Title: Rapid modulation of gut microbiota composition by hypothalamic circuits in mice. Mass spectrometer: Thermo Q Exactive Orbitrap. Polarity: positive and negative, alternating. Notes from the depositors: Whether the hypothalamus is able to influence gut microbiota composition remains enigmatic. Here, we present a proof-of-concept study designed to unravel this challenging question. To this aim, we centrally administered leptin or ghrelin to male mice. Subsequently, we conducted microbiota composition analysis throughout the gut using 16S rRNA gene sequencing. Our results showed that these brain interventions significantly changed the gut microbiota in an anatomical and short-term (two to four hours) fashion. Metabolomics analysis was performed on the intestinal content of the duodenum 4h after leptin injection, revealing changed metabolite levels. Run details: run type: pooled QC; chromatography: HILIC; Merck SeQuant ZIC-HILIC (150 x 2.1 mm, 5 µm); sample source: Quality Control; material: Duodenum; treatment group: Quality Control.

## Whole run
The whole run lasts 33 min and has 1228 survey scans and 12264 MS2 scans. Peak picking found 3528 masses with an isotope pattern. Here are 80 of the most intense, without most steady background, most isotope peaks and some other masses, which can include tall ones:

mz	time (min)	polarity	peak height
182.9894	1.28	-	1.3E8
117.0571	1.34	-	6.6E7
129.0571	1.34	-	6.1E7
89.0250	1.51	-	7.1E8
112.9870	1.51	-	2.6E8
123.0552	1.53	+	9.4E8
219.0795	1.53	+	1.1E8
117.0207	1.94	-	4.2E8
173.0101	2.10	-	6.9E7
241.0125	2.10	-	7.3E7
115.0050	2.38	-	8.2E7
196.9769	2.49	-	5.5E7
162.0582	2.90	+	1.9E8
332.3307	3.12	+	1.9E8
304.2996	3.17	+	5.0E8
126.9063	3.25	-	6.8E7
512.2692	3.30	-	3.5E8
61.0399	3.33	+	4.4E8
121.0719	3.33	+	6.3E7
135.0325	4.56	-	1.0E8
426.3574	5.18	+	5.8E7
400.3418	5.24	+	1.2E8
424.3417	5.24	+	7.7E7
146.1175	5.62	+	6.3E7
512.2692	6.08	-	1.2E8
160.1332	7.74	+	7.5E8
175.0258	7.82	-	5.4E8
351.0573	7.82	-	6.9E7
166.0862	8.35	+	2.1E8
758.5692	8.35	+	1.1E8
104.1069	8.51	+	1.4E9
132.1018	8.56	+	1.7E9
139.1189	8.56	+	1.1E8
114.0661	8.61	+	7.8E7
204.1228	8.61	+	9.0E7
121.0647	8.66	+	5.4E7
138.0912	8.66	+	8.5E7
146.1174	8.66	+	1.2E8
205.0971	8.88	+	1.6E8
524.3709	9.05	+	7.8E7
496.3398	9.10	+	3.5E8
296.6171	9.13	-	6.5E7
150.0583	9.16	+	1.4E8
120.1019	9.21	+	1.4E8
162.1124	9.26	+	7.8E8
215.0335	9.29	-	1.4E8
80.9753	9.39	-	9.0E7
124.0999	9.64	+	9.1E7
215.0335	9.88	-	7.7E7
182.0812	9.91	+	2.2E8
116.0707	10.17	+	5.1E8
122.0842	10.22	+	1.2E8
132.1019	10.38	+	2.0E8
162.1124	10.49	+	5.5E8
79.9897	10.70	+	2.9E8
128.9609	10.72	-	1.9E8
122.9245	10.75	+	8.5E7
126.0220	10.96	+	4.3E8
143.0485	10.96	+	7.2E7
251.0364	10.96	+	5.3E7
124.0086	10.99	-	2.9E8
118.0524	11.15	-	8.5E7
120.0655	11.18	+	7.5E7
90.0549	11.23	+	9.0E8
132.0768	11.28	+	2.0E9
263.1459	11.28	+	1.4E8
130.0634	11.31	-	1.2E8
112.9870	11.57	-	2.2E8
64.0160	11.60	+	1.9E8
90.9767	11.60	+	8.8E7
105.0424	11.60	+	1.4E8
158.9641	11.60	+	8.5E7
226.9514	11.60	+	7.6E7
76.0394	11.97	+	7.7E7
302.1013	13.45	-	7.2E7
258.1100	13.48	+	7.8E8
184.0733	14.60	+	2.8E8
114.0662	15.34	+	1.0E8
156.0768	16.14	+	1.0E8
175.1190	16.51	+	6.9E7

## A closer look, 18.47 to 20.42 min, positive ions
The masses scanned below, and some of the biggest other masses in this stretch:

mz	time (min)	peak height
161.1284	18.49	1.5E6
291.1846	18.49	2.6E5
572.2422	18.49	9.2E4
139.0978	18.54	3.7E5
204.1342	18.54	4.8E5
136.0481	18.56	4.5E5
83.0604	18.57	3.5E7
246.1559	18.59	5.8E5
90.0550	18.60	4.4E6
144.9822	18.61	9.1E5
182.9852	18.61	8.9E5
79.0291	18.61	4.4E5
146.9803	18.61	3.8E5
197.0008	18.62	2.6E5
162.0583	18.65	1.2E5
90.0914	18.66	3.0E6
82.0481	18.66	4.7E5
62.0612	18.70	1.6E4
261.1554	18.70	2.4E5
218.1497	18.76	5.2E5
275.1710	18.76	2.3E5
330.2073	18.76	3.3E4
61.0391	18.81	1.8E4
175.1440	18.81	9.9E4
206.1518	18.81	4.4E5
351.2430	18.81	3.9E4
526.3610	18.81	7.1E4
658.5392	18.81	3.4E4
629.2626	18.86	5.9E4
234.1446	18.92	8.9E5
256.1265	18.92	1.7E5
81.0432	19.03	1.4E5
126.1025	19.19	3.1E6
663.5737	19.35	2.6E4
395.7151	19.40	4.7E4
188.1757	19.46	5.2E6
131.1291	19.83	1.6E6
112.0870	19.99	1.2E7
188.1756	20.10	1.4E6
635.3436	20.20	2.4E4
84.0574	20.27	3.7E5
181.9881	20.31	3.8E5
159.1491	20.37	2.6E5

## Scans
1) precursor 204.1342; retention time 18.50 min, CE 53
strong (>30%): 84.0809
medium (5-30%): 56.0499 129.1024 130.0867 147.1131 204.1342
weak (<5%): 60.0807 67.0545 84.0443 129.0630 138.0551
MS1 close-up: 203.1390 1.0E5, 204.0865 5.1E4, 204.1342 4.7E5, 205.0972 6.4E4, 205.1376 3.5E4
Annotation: Tentatively GK dipeptide, NCCCCC(NC(=O)CN)C(=O)O or a related isomer (C8H17N3O3, [M+H]+). Estimated probability 0.51.
Fragment ions: 56.0499 C3H6N+; 84.0809 C5H10N+; 129.1024 C6H13N2O+ (loss of C2H5NO2); 130.0867 C6H12NO2+ (loss of C2H6N2O); 147.1131 C6H15N2O2+ (loss of C2H3NO); 204.1342 precursor

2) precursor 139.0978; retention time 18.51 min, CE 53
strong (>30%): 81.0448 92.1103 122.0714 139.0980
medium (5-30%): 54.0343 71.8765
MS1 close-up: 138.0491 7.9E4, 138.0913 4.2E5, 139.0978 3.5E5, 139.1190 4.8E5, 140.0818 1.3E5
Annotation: Ion formula C6H11N4+; adduct and structure open. Estimated probability 1.00.
Fragment ions: 54.0343 C3H4N+ (loss of C3H7N3); 81.0448 C4H5N2+ (loss of C2H6N2); 122.0714 C6H8N3+ (loss of NH3); 139.0980 precursor

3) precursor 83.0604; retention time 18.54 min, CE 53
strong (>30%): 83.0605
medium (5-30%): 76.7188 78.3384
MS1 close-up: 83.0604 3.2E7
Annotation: Ion formula C4H7N2+; adduct and structure open. A better scan would help confirm this.

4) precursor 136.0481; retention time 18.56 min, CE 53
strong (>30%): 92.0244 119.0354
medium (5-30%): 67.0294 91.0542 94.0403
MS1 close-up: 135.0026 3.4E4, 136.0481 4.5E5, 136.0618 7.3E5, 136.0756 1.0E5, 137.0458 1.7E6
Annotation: Ion formula C4H7N3NaO+; adduct and structure open. This ion alone may not settle the call. The spectrum may be mixed.

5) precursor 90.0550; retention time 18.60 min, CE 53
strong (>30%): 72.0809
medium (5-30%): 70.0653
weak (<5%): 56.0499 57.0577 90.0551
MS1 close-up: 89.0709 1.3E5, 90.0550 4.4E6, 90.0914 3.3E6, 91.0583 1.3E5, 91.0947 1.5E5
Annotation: Ion formula C3H8NO2+; adduct and structure open. Much of the strong signal is not assigned to this ion.

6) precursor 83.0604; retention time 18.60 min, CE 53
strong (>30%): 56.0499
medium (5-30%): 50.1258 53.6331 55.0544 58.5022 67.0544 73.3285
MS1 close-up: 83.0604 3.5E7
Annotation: Ion formula C4H7N2+; adduct and structure open. A better scan would help confirm this.

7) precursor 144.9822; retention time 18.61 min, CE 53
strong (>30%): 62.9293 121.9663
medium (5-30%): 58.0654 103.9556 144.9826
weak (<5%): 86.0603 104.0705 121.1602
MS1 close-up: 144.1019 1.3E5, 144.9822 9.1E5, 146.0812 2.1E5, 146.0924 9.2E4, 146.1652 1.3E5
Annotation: Reads as inorganic or metal-containing ion. Estimated probability 0.80.

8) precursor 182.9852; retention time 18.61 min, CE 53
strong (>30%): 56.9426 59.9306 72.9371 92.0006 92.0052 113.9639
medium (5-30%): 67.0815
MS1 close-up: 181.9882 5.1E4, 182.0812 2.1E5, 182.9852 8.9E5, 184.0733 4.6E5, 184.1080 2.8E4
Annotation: Reads as inorganic or metal-containing ion. Estimated probability 0.80.

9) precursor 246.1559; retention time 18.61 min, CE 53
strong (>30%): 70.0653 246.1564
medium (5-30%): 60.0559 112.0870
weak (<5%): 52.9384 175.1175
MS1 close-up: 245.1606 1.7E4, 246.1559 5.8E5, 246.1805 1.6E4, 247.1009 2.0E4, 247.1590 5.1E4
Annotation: Likely formula C9H19N5O3 ([M+H]+, ion C9H20N5O3+). Estimated probability 0.92. Class: Carboxylic acids and derivatives. A better scan would help confirm this.
Fragment ions: 70.0653 C4H8N+; 112.0870 C5H10N3+; 246.1564 precursor
Candidates for C9H19N5O3 [M+H]+, with the chance of each: Arginylalanine, CC(NC(=O)C(N)CCCNC(=N)N)C(=O)O: 0.38; alanylarginine, CC(N)C(=O)NC(CCCN=C(N)N)C(=O)O: 0.04; not listed: 0.58

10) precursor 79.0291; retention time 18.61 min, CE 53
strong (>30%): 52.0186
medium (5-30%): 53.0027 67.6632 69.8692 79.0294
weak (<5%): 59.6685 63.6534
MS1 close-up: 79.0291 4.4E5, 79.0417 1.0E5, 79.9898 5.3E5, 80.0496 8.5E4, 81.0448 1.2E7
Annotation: Likely formula C4H2N2 ([M+H]+, ion C4H3N2+). Estimated probability 0.84.
Fragment ions: 52.0186 C3H2N+ (loss of HCN); 79.0294 precursor

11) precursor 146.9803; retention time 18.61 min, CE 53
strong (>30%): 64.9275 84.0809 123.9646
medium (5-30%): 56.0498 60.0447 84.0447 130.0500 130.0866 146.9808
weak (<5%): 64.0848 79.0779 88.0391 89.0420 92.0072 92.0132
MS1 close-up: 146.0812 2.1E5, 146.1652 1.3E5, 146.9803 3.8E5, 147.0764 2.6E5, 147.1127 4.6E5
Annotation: No formula scored well. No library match. The spectrum may be mixed.

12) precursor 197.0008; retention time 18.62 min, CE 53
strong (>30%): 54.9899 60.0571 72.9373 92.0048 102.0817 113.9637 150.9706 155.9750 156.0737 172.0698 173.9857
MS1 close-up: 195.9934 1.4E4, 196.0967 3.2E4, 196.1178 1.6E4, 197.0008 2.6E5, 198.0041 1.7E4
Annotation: Reads as inorganic or metal-containing ion. Estimated probability 0.80.

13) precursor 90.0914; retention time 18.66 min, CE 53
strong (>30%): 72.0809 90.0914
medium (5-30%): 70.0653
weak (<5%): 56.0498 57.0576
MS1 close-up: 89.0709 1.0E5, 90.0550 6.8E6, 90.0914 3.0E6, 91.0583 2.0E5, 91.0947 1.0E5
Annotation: Likely Dimethylethanolamine, CN(C)CCO (C4H11NO, [M+H]+). Estimated probability 0.77. The spectrum may be mixed.
Fragment ions: 72.0809 C4H10N+ (loss of H2O); 90.0914 precursor
Candidates for C4H11NO [M+H]+, with the chance of each: Dimethylethanolamine, CN(C)CCO: 0.77; not listed: 0.23

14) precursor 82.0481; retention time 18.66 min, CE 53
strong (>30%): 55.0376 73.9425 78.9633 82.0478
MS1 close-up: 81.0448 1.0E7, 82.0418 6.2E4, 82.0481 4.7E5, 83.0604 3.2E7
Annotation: Ion formula C4H5N2+; adduct and structure open. The selected precursor is its M+1 isotope peak.

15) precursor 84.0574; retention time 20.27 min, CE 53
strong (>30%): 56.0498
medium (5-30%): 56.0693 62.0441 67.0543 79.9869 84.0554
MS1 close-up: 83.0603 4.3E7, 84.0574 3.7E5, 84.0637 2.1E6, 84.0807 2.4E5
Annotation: Low-mass fragments fit 67.0543 C5H7+, 56.0498 C3H6N+. No formula scored well. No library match. The spectrum may be mixed.

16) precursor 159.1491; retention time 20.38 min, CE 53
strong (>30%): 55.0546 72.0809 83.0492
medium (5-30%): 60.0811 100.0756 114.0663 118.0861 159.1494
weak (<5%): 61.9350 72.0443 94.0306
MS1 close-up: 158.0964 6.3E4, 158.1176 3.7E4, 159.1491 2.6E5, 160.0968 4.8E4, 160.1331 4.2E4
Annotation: Ion formula C8H19N2O+; adduct and structure open. Estimated probability 0.99.
Fragment ions: 55.0546 C4H7+; 60.0811 C3H10N+ (loss of C5H9NO); 72.0443 C3H6NO+ (loss of C5H13N); 72.0809 C4H10N+ (loss of C4H9NO); 83.0492 C5H7O+; 100.0756 C5H10NO+ (loss of C3H9N); 159.1494 precursor

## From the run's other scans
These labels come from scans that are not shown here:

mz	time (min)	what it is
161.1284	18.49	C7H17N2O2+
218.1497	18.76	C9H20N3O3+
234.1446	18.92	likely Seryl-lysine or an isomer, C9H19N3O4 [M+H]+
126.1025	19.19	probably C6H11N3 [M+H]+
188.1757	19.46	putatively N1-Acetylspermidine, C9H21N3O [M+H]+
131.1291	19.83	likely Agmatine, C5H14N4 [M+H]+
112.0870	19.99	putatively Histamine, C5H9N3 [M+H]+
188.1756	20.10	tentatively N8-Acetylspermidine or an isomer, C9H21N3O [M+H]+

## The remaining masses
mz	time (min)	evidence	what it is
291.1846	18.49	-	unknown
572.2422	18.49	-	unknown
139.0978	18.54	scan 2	C6H11N4+
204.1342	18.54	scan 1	tentatively GK dipeptide or an isomer, C8H17N3O3 [M+H]+
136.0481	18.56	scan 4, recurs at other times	probably C4H7N3NaO+ (the spectrum may be mixed) (perhaps background, or a peak's tail)
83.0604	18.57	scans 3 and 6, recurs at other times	probably C4H7N2+ (perhaps background, or a peak's tail)
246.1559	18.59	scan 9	probably C9H19N5O3 [M+H]+
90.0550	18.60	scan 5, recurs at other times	probably C3H8NO2+ (the spectrum may be mixed) (perhaps background, or a peak's tail)
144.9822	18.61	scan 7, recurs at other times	probably an inorganic or metal-containing ion (perhaps background, or a peak's tail)
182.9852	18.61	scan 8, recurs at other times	probably an inorganic or metal-containing ion (perhaps background, or a peak's tail)
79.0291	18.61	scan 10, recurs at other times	probably C4H2N2 [M+H]+ (perhaps background, or a peak's tail)
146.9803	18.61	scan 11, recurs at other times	unknown (perhaps background, or a peak's tail)
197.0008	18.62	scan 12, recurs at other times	probably an inorganic or metal-containing ion (perhaps background, or a peak's tail)
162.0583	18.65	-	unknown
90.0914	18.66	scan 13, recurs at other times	likely Dimethylethanolamine, C4H11NO [M+H]+ (the spectrum may be mixed) (perhaps background, or a peak's tail)
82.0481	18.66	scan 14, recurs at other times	perhaps an isotope peak of C4H5N2+ (perhaps background, or a peak's tail)
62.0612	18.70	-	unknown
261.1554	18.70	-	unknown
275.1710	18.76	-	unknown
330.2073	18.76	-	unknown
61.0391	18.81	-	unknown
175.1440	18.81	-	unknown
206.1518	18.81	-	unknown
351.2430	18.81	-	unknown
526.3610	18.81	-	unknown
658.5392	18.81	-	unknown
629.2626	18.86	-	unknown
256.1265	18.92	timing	probably [M+Na]+ of the molecule that gives 234.1446 (likely Seryl-lysine or an isomer)
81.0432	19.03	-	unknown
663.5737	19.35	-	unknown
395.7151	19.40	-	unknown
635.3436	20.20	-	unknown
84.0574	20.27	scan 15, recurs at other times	unknown (perhaps background, or a peak's tail)
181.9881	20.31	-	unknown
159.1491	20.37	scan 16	C8H19N2O+

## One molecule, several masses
- At 18.92 min, 2 masses probably come from one molecule, likely Seryl-lysine or an isomer (C9H19N3O4): 234.1446 [M+H]+ and 256.1265 [M+Na]+.